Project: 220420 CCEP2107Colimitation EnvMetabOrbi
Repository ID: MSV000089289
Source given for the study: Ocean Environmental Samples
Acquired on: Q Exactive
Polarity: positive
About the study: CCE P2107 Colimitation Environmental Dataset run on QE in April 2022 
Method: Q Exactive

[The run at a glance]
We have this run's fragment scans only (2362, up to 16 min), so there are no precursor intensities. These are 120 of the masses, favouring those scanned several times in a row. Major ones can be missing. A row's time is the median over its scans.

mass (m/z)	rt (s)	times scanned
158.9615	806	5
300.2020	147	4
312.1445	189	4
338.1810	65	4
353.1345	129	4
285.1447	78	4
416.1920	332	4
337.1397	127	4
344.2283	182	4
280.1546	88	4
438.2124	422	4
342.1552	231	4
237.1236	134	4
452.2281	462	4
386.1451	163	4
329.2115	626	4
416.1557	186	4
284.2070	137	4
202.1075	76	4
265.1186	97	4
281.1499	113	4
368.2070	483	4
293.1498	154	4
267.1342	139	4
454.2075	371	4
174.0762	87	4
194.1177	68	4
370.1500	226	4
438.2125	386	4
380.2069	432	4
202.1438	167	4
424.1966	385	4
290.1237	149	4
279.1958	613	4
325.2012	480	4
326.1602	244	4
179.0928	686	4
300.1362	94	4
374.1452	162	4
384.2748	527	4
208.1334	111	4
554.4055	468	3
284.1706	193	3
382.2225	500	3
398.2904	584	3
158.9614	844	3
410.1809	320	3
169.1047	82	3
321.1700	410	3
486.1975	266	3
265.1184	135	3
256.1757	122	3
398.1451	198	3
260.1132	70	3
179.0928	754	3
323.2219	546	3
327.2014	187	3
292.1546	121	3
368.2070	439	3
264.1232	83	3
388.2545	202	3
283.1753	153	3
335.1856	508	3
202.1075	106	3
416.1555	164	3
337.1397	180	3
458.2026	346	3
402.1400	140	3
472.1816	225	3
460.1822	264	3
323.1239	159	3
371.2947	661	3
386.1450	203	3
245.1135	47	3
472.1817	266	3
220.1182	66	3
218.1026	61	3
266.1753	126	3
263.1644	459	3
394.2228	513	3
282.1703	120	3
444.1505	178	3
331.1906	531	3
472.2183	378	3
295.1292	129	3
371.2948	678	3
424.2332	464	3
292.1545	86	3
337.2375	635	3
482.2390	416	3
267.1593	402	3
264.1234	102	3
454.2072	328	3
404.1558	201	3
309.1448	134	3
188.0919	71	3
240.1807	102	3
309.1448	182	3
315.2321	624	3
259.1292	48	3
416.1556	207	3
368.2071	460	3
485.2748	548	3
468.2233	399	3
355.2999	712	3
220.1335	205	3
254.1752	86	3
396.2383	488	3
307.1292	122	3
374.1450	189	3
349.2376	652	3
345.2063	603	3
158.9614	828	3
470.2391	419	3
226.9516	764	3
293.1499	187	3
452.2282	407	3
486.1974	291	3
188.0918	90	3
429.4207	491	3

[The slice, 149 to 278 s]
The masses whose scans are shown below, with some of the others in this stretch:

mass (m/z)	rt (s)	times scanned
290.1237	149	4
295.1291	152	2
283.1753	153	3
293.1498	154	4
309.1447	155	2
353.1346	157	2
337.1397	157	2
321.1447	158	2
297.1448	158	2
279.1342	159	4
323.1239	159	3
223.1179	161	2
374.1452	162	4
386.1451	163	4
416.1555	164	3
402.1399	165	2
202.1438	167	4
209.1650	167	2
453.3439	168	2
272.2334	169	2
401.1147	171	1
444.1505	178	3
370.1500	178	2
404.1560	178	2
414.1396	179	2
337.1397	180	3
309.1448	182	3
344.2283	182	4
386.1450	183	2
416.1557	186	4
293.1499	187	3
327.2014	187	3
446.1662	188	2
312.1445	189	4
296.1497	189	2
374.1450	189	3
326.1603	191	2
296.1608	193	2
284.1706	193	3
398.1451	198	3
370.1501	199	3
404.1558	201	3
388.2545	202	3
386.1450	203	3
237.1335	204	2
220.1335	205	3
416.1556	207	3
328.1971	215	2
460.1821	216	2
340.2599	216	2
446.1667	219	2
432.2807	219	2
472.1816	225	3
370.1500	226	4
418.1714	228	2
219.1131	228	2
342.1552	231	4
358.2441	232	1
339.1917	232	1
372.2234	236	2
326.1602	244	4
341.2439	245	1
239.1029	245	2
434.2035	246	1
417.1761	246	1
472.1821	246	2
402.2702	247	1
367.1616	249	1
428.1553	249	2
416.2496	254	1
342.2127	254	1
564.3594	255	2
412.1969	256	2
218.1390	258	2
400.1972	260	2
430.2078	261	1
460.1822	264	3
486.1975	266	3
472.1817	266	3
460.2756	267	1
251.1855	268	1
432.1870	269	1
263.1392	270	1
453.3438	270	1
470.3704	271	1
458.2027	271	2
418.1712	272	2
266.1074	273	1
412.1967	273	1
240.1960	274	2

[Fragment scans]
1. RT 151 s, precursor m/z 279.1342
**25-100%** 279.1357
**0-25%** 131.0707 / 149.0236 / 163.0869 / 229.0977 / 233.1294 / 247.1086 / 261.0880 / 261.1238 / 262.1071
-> The ion is C14H19N2O4+. (p = 0.95).
Peak assignments:
131.0707 C6H11O3+ loss of C8H8N2O
149.0236 C8H5O3+ loss of C6H14N2O
163.0869 C9H11N2O+ loss of C5H8O3
229.0977 C13H13N2O2+
233.1294 C13H17N2O2+ loss of CH2O2
247.1086 C13H15N2O3+ loss of CH4O
261.1238 C14H17N2O3+ loss of H2O
262.1071 C14H16NO4+ loss of NH3
279.1357 precursor

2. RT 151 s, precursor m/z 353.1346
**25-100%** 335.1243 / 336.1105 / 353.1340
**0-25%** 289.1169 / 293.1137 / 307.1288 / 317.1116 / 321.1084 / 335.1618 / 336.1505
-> Best ion formula, uncertain: C16H21N2O7+. (p = 0.60).
Peak assignments:
289.1169 C12H19NO7+•
293.1137 C14H17N2O5+ loss of C2H4O2
307.1288 C15H19N2O5+ loss of CH2O2
321.1084 C15H17N2O6+ loss of CH4O
335.1243 C16H19N2O6+ loss of H2O
353.1340 precursor

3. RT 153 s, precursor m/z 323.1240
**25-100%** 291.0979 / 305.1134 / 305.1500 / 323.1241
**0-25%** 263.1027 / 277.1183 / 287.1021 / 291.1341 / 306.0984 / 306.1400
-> The ion is C15H19N2O6+. (p = 0.99).
Peak assignments:
263.1027 C13H15N2O4+ loss of C2H4O2
277.1183 C14H17N2O4+ loss of CH2O2
287.1021 C15H15N2O4+ loss of 2 H2O
291.0979 C14H15N2O5+ loss of CH4O
305.1134 C15H17N2O5+ loss of H2O
306.0984 C15H16NO6+ loss of NH3
323.1241 precursor

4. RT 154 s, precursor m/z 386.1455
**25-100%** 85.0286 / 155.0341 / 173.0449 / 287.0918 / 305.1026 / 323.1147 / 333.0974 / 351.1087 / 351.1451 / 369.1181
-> C17H24NO9+; most likely C17H20O9 as [M+NH4]+. No structure assigned. (p = 0.98).
Peak assignments:
85.0286 C4H5O2+
155.0341 C7H7O4+
173.0449 C7H9O5+
287.0918 C16H15O5+
305.1026 C16H17O6+
333.0974 C17H17O7+ loss of 2 H2O + NH3
351.1087 C17H19O8+ loss of H2O + NH3
369.1181 C17H21O9+ loss of NH3

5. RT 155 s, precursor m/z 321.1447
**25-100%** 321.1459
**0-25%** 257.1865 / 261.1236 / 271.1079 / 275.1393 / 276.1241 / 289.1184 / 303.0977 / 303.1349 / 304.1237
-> The ion is C16H21N2O5+. (p = 1.00).
Peak assignments:
261.1236 C14H17N2O3+ loss of C2H4O2
271.1079 C15H15N2O3+
275.1393 C15H19N2O3+ loss of CH2O2
276.1241 C15H18NO4+ loss of CH3NO
289.1184 C15H17N2O4+ loss of CH4O
303.1349 C16H19N2O4+ loss of H2O
321.1459 precursor

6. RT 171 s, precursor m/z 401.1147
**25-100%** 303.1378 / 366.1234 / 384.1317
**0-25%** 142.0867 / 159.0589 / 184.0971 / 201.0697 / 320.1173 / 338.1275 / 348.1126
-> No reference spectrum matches. Formula: undetermined. Losses from the precursor: H3PO4 to 303.1378. Small ions: 142.0867 C7H12NO2+.

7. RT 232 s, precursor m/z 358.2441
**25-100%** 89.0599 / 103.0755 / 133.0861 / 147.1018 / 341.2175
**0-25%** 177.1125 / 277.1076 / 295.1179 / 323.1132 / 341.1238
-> Tentatively COCCOCCOCCOCCOCCOCCOCCO or a related isomer (C15H32O8, [M+NH4]+). (p = 0.51). Likely class: Organooxygen compounds.
Possible structures for C15H32O8 [M+NH4]+ (probability):
COCCOCCOCCOCCOCCOCCOCCO 40%
something else 60%
Peak assignments:
89.0599 C4H9O2+
103.0755 C5H11O2+
133.0861 C6H13O3+
147.1018 C7H15O3+
177.1125 C8H17O4+
341.2175 C15H33O8+ loss of NH3

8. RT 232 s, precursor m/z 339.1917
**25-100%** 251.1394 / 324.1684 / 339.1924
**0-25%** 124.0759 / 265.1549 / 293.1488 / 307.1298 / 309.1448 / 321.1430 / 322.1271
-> Best ion formula, uncertain: C17H27N2O5+. A better scan would help confirm this. (p = 0.77).
Peak assignments:
124.0759 C7H10NO+
251.1394 C13H19N2O3+ loss of C4H8O2
265.1549 C14H21N2O3+ loss of C3H6O2
309.1448 C15H21N2O5+ loss of C2H6
324.1684 C16H24N2O5+•
339.1924 precursor

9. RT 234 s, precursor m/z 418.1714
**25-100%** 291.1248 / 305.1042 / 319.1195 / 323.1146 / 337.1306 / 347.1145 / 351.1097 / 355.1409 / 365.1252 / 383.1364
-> The ion is C18H28NO10+. A better scan would help confirm this.

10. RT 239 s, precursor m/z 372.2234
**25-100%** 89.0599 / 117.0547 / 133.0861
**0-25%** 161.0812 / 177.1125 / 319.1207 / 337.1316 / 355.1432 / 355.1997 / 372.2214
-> Tentatively COC(=O)COCCOCCOCCOCCOCCOCCO or a related isomer (C15H30O9, [M+NH4]+). (p = 0.52).
Possible structures for C15H30O9 [M+NH4]+ (probability):
COC(=O)COCCOCCOCCOCCOCCOCCO 17%
O=C(O)CCOCCOCCOCCOCCOCCOCCO 4%
something else 79%
Peak assignments:
89.0599 C4H9O2+
117.0547 C5H9O3+
133.0861 C6H13O3+
161.0812 C7H13O4+
177.1125 C8H17O4+ loss of C7H17NO5
372.2214 precursor

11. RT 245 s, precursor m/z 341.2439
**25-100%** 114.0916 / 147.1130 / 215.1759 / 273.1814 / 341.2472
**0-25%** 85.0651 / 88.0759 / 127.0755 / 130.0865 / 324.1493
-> Best ion formula, uncertain: C18H33N2O4+. (p = 0.67).
Peak assignments:
85.0651 C5H9O+
88.0759 C4H10NO+
114.0916 C6H12NO+
127.0755 C7H11O2+
130.0865 C6H12NO2+
147.1130 C6H15N2O2+ loss of C12H18O2
215.1759 C11H23N2O2+ loss of C7H10O2
273.1814 C13H25N2O4+ loss of C5H8
341.2472 precursor

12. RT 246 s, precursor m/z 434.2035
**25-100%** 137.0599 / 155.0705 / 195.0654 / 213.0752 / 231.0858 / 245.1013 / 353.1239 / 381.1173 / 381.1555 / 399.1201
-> C19H32NO10+; most likely C19H28O10 as [M+NH4]+. No structure assigned. (p = 0.89).
Peak assignments:
137.0599 C8H9O2+
155.0705 C8H11O3+
195.0654 C10H11O4+
213.0752 C10H13O5+
231.0858 C10H15O6+
353.1239 C17H21O8+
381.1555 C19H25O8+ loss of 2 H2O + NH3

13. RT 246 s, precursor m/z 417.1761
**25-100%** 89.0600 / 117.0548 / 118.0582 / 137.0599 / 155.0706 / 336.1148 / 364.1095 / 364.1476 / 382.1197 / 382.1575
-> Comes out with scan 12, and the two masses fit one molecule, C19H28O10, as [M+NH4]+ there and [M+H]+ here. Going by this scan only: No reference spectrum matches. Formula: undetermined. Small ions: 155.0706 C8H11O3+, 137.0599 C8H9O2+, 117.0548 C5H9O3+, 89.0600 C4H9O2+. Commonly read as 89.0600 (polyethylene glycol unit), though other structures fit.

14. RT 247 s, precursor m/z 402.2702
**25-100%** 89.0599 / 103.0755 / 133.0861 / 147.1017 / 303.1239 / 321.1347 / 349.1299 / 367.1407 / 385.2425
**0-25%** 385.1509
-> Tentatively COCCOCCOCCOCCOCCOCCOCCOCCO or a related isomer (C17H36O9, [M+NH4]+). Some main peaks are unassigned, so the spectrum may be mixed.

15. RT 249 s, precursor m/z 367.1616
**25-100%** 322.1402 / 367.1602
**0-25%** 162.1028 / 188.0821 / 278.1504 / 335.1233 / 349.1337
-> Best ion formula, uncertain: C16H23N4O6+. (p = 0.76).
Peak assignments:
162.1028 C9H12N3+
188.0821 C10H10N3O+ loss of C6H13NO5
278.1504 C14H20N3O3+ loss of C2H3NO3
322.1402 C15H20N3O5+ loss of CH3NO
367.1602 precursor

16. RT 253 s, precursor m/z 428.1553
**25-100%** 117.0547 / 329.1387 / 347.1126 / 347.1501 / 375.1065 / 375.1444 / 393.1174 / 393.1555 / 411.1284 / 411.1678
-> C19H26NO10+; most likely C19H22O10 as [M+NH4]+. No structure assigned. (p = 0.90).
Peak assignments:
117.0547 C5H9O3+
347.1126 C18H19O7+
411.1284 C19H23O10+ loss of NH3

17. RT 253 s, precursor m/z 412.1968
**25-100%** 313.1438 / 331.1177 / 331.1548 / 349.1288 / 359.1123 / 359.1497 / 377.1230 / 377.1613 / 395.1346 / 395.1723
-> C20H30NO8+; most likely C20H26O8 as [M+NH4]+. No structure assigned. (p = 0.96).
Peak assignments:
313.1438 C19H21O4+
331.1177 C18H19O6+
331.1548 C19H23O5+
349.1288 C18H21O7+
359.1497 C20H23O6+ loss of 2 H2O + NH3

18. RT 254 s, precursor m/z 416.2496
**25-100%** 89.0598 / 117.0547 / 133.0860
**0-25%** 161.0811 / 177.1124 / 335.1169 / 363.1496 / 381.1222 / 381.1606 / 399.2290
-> Tentatively COC(=O)COCCOCCOCCOCCOCCOCCOCCO or a related isomer (C17H34O10, [M+NH4]+). (p = 0.52).
Possible structures for C17H34O10 [M+NH4]+ (probability):
COC(=O)COCCOCCOCCOCCOCCOCCOCCO 38%
something else 62%
Peak assignments:
89.0598 C4H9O2+
117.0547 C5H9O3+
133.0860 C6H13O3+
161.0811 C7H13O4+
177.1124 C8H17O4+

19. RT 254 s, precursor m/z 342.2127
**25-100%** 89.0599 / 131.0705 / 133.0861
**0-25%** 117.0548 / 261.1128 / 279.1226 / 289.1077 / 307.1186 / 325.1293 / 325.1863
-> Tentatively COC(=O)CCOCCOCCOCCOCCOCCO or a related isomer (C14H28O8, [M+NH4]+). (p = 0.50).
Peak assignments:
89.0599 C4H9O2+
117.0548 C5H9O3+
131.0705 C6H11O3+
133.0861 C6H13O3+
325.1863 C14H29O8+ loss of NH3

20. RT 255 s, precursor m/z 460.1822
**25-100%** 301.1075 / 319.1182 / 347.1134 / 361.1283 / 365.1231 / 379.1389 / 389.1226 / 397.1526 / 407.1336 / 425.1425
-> C20H30NO11+; most likely C20H26O11 as [M+NH4]+. No structure assigned. (p = 0.98).
Peak assignments:
301.1075 C17H17O5+
319.1182 C17H19O6+
347.1134 C18H19O7+
361.1283 C19H21O7+
365.1231 C18H21O8+
379.1389 C19H23O8+
389.1226 C20H21O8+
407.1336 C20H23O9+ loss of 2 H2O + NH3

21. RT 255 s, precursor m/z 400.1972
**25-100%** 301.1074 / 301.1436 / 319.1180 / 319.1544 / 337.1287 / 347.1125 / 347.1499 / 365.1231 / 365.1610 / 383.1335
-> C19H30NO8+; most likely C19H26O8 as [M+NH4]+. No structure assigned. (p = 0.96).
Peak assignments:
301.1074 C17H17O5+
301.1436 C18H21O4+
319.1180 C17H19O6+
319.1544 C18H23O5+
337.1287 C17H21O7+
347.1499 C19H23O6+ loss of 2 H2O + NH3
365.1610 C19H25O7+ loss of H2O + NH3

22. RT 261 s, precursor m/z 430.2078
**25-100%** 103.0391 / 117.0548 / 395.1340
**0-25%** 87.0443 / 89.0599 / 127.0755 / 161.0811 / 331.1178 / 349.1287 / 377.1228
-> C20H32NO9+; most likely C20H28O9 as [M+NH4]+. No structure assigned. (p = 0.90).
Peak assignments:
87.0443 C4H7O2+
89.0599 C4H9O2+
103.0391 C4H7O3+
117.0548 C5H9O3+
127.0755 C7H11O2+
161.0811 C7H13O4+
331.1178 C18H19O6+
349.1287 C18H21O7+

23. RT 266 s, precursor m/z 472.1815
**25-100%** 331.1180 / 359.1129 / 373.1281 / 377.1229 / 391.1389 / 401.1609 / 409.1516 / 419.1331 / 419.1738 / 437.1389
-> C21H30NO11+; most likely C21H26O11 as [M+NH4]+. No structure assigned. (p = 0.98).
Peak assignments:
331.1180 C18H19O6+
359.1129 C19H19O7+
373.1281 C20H21O7+
377.1229 C19H21O8+
391.1389 C20H23O8+
419.1331 C21H23O9+ loss of 2 H2O + NH3

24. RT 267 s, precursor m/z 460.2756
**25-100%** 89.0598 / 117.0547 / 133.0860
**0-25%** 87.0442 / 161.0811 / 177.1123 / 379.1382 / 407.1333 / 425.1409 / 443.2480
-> Likely COC(=O)COCCOCCOCCOCCOCCOCCOCCOCCO (C19H38O11, [M+NH4]+). (p = 0.72).
Possible structures for C19H38O11 [M+NH4]+ (probability):
COC(=O)COCCOCCOCCOCCOCCOCCOCCOCCO 72%
O=C(O)CCOCCOCCOCCOCCOCCOCCOCCOCCO 5%
something else 23%
Peak assignments:
87.0442 C4H7O2+
89.0598 C4H9O2+ (piece *CCOCCO)
117.0547 C5H9O3+
133.0860 C6H13O3+ (piece *CCOCCOCCO)
161.0811 C7H13O4+
177.1123 C8H17O4+ (piece *CCOCCOCCOCCO)
443.2480 C19H39O11+ loss of NH3

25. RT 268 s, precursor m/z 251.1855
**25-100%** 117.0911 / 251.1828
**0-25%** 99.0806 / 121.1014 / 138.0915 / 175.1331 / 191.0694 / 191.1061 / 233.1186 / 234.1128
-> C12H27O5+; most likely C12H26O5 as [M+H]+. No structure assigned. (p = 0.98).
Peak assignments:
99.0806 C6H11O+
117.0911 C6H13O2+ loss of C6H14O3
121.1014 C9H13+
175.1331 C9H19O3+ loss of C3H8O2
251.1828 precursor

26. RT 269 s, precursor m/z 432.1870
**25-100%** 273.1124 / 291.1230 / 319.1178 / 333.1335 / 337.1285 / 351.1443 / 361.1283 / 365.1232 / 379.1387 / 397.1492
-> C19H30NO10+; most likely C19H26O10 as [M+NH4]+. No structure assigned. (p = 0.93).
Peak assignments:
273.1124 C16H17O4+
291.1230 C16H19O5+
319.1178 C17H19O6+
333.1335 C18H21O6+
337.1285 C17H21O7+
351.1443 C18H23O7+
361.1283 C19H21O7+
365.1232 C18H21O8+
379.1387 C19H23O8+ loss of 2 H2O + NH3
397.1492 C19H25O9+ loss of H2O + NH3

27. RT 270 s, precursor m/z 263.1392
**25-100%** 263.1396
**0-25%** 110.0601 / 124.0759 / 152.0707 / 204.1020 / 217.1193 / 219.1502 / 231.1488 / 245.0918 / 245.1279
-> Best ion formula, uncertain: C14H19N2O3+. (p = 0.89).
Peak assignments:
110.0601 C6H8NO+ loss of C8H11NO2
124.0759 C7H10NO+ loss of C7H9NO2
152.0707 C8H10NO2+ loss of C6H9NO
204.1020 C12H14NO2+ loss of C2H5NO
219.1502 C13H19N2O+ loss of CO2
245.1279 C14H17N2O2+ loss of H2O
263.1396 precursor

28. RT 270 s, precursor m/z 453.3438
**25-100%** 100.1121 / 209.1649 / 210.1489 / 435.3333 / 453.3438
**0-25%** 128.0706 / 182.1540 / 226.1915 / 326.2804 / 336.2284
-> The ion is C24H45N4O4+. (p = 1.00).
Peak assignments:
100.1121 C6H14N+
128.0706 C6H10NO2+
182.1540 C11H20NO+
209.1649 C12H21N2O+
210.1489 C12H20NO2+
226.1915 C12H24N3O+
326.2804 C18H36N3O2+ loss of C6H9NO2
336.2284 C18H30N3O3+ loss of C6H15NO
435.3333 C24H43N4O3+ loss of H2O
453.3438 precursor

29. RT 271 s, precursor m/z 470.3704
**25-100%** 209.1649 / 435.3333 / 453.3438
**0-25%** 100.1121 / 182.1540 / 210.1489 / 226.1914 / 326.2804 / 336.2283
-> Tentatively O=C1CCCCC(=O)NCCCCCCNC(=O)CCCCC(=O)NCCCCCCN1 (C24H44N4O4, [M+NH4]+). (p = 0.68). Likely class: Lactams.
Possible structures for C24H44N4O4 [M+NH4]+ (probability):
O=C1CCCCC(=O)NCCCCCCNC(=O)CCCCC(=O)NCCCCCCN1 68%
something else 32%
Peak assignments:
100.1121 C6H14N+
182.1540 C11H20NO+
209.1649 C12H21N2O+
210.1489 C12H20NO2+
226.1914 C12H24N3O+
326.2804 C18H36N3O2+ loss of C6H12N2O2
435.3333 C24H43N4O3+ loss of H2O + NH3
453.3438 C24H45N4O4+ loss of NH3

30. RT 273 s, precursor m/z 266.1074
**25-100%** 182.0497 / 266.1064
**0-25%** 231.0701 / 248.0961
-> Likely CSc1nc(NCC=C(C)CO)c2[nH]cnc2n1 (C11H15N5OS, [M+H]+). (p = 0.80). Likely class: Imidazopyrimidines.
Possible structures for C11H15N5OS [M+H]+ (probability):
CSc1nc(NCC=C(C)CO)c2[nH]cnc2n1 80%
something else 20%
Peak assignments:
182.0497 C6H8N5S+ (piece *Nc1nc(SC)nc2nc[nH]c12)
231.0701 C11H11N4S+ loss of H2O + NH3
248.0961 C11H14N5S+ loss of H2O
266.1064 precursor

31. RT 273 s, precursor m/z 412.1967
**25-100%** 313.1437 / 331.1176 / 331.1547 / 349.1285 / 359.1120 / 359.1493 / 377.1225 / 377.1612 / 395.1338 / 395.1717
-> C20H30NO8+; most likely C20H26O8 as [M+NH4]+. No structure assigned. (p = 0.97).
Peak assignments:
313.1437 C19H21O4+
331.1176 C18H19O6+
331.1547 C19H23O5+
349.1285 C18H21O7+
359.1493 C20H23O6+ loss of 2 H2O + NH3
395.1717 C20H27O8+ loss of NH3

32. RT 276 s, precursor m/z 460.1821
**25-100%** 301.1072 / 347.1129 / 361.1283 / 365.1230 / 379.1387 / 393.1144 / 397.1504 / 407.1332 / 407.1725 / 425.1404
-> C20H30NO11+; most likely C20H26O11 as [M+NH4]+. No structure assigned. (p = 0.97).
Peak assignments:
301.1072 C17H17O5+
347.1129 C18H19O7+
361.1283 C19H21O7+
365.1230 C18H21O8+
379.1387 C19H23O8+
397.1504 C19H25O9+ loss of CH5NO2
407.1332 C20H23O9+ loss of 2 H2O + NH3

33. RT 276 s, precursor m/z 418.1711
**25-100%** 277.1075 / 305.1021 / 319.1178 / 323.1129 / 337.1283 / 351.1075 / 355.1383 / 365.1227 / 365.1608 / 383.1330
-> C18H28NO10+; most likely C18H24O10 as [M+NH4]+. No structure assigned. (p = 0.94).
Peak assignments:
277.1075 C15H17O5+
305.1021 C16H17O6+
319.1178 C17H19O6+
323.1129 C16H19O7+
337.1283 C17H21O7+
351.1075 C17H19O8+
355.1383 C17H23O8+ loss of CH5NO2
365.1227 C18H21O8+ loss of 2 H2O + NH3

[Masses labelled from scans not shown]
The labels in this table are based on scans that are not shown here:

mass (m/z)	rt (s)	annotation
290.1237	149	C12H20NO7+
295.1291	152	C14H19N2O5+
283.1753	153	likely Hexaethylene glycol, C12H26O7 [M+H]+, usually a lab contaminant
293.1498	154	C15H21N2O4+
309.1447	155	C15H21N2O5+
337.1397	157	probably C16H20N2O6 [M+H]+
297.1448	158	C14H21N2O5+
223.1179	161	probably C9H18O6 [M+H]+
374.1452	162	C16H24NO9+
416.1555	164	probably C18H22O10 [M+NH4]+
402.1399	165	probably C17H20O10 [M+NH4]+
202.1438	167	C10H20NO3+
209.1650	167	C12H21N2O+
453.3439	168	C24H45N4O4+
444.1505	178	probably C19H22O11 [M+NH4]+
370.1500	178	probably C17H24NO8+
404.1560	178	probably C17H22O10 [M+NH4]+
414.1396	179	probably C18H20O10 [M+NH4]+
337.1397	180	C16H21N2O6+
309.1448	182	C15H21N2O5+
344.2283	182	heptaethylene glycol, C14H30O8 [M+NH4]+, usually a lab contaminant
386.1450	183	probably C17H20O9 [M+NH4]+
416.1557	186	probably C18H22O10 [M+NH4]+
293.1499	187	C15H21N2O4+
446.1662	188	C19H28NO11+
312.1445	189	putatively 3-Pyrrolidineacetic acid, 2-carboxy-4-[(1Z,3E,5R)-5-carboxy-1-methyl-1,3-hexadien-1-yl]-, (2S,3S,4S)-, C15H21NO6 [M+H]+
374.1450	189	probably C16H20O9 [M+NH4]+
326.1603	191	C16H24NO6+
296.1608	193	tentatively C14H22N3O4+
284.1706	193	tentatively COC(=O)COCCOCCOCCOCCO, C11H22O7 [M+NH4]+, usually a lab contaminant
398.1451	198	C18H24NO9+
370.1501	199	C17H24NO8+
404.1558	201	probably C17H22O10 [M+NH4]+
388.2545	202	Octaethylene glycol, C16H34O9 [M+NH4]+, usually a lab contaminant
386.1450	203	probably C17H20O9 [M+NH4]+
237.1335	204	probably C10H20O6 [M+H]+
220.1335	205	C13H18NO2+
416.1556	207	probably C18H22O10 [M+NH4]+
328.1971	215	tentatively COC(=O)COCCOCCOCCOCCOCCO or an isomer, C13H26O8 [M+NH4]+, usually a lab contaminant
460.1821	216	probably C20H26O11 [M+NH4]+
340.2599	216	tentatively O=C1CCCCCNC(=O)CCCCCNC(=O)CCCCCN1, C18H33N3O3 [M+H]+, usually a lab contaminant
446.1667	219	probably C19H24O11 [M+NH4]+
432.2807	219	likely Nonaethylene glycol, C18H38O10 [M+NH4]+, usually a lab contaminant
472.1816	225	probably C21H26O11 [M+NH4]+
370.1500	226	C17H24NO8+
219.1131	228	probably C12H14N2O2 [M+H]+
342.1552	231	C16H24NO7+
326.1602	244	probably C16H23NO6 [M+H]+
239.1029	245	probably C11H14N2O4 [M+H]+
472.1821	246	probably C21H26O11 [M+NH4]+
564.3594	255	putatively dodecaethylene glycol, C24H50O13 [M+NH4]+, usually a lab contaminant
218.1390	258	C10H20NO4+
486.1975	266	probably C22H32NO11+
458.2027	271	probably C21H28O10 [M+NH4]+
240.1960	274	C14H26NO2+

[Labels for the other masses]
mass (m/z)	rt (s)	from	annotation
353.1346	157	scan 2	tentatively C16H21N2O7+
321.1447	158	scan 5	C16H21N2O5+
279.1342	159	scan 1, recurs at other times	C14H19N2O4+ (perhaps background, or a peak's tail)
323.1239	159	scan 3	C15H19N2O6+
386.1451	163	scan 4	probably C17H20O9 [M+NH4]+
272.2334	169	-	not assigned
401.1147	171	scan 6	not assigned
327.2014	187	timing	probably [M+H]+ of the molecule that gives 344.2283 (heptaethylene glycol), usually a lab contaminant
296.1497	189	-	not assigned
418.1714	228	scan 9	probably C18H28NO10+
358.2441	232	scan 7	tentatively COCCOCCOCCOCCOCCOCCOCCO or an isomer, C15H32O8 [M+NH4]+, usually a lab contaminant
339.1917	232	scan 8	tentatively C17H27N2O5+
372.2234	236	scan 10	tentatively COC(=O)COCCOCCOCCOCCOCCOCCO or an isomer, C15H30O9 [M+NH4]+, usually a lab contaminant
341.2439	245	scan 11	tentatively C18H33N2O4+
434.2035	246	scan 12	probably C19H28O10 [M+NH4]+
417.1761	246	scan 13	not assigned
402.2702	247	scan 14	tentatively COCCOCCOCCOCCOCCOCCOCCOCCO or an isomer, C17H36O9 [M+NH4]+ (the spectrum may be mixed), usually a lab contaminant
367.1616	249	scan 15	tentatively C16H23N4O6+
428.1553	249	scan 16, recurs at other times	probably C19H22O10 [M+NH4]+ (perhaps background, or a peak's tail)
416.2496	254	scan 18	tentatively COC(=O)COCCOCCOCCOCCOCCOCCOCCO or an isomer, C17H34O10 [M+NH4]+, usually a lab contaminant
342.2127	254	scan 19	tentatively COC(=O)CCOCCOCCOCCOCCOCCO or an isomer, C14H28O8 [M+NH4]+, usually a lab contaminant
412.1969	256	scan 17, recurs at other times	probably C20H26O8 [M+NH4]+ (perhaps background, or a peak's tail)
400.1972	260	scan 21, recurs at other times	probably C19H26O8 [M+NH4]+ (perhaps background, or a peak's tail)
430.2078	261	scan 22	probably C20H28O9 [M+NH4]+
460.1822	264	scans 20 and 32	probably C20H26O11 [M+NH4]+
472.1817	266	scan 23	probably C21H26O11 [M+NH4]+
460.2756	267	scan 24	likely COC(=O)COCCOCCOCCOCCOCCOCCOCCOCCO, C19H38O11 [M+NH4]+, usually a lab contaminant
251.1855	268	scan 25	probably C12H26O5 [M+H]+
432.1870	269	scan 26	probably C19H26O10 [M+NH4]+
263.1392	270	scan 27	tentatively C14H19N2O3+
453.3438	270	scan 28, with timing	probably [M+H]+ of the molecule that gives 470.3704 (tentatively O=C1CCCCC(=O)NCCCCCCNC(=O)CCCCC(=O)NCCCCCCN1), usually a lab contaminant
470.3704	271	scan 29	tentatively O=C1CCCCC(=O)NCCCCCCNC(=O)CCCCC(=O)NCCCCCCN1, C24H44N4O4 [M+NH4]+, usually a lab contaminant
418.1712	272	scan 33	probably C18H24O10 [M+NH4]+
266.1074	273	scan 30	likely CSc1nc(NCC=C(C)CO)c2[nH]cnc2n1, C11H15N5OS [M+H]+
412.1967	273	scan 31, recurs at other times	probably C20H26O8 [M+NH4]+ (perhaps background, or a peak's tail)

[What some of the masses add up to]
- At 182 s, 2 masses probably come from one molecule, heptaethylene glycol (C14H30O8), usually a lab contaminant: 344.2283 [M+NH4]+ and 327.2014 [M+H]+.
- At 271 s, 2 masses probably come from one molecule, tentatively O=C1CCCCC(=O)NCCCCCCNC(=O)CCCCC(=O)NCCCCCCN1 (C24H44N4O4), usually a lab contaminant: 470.3704 [M+NH4]+ and 453.3438 [M+H]+.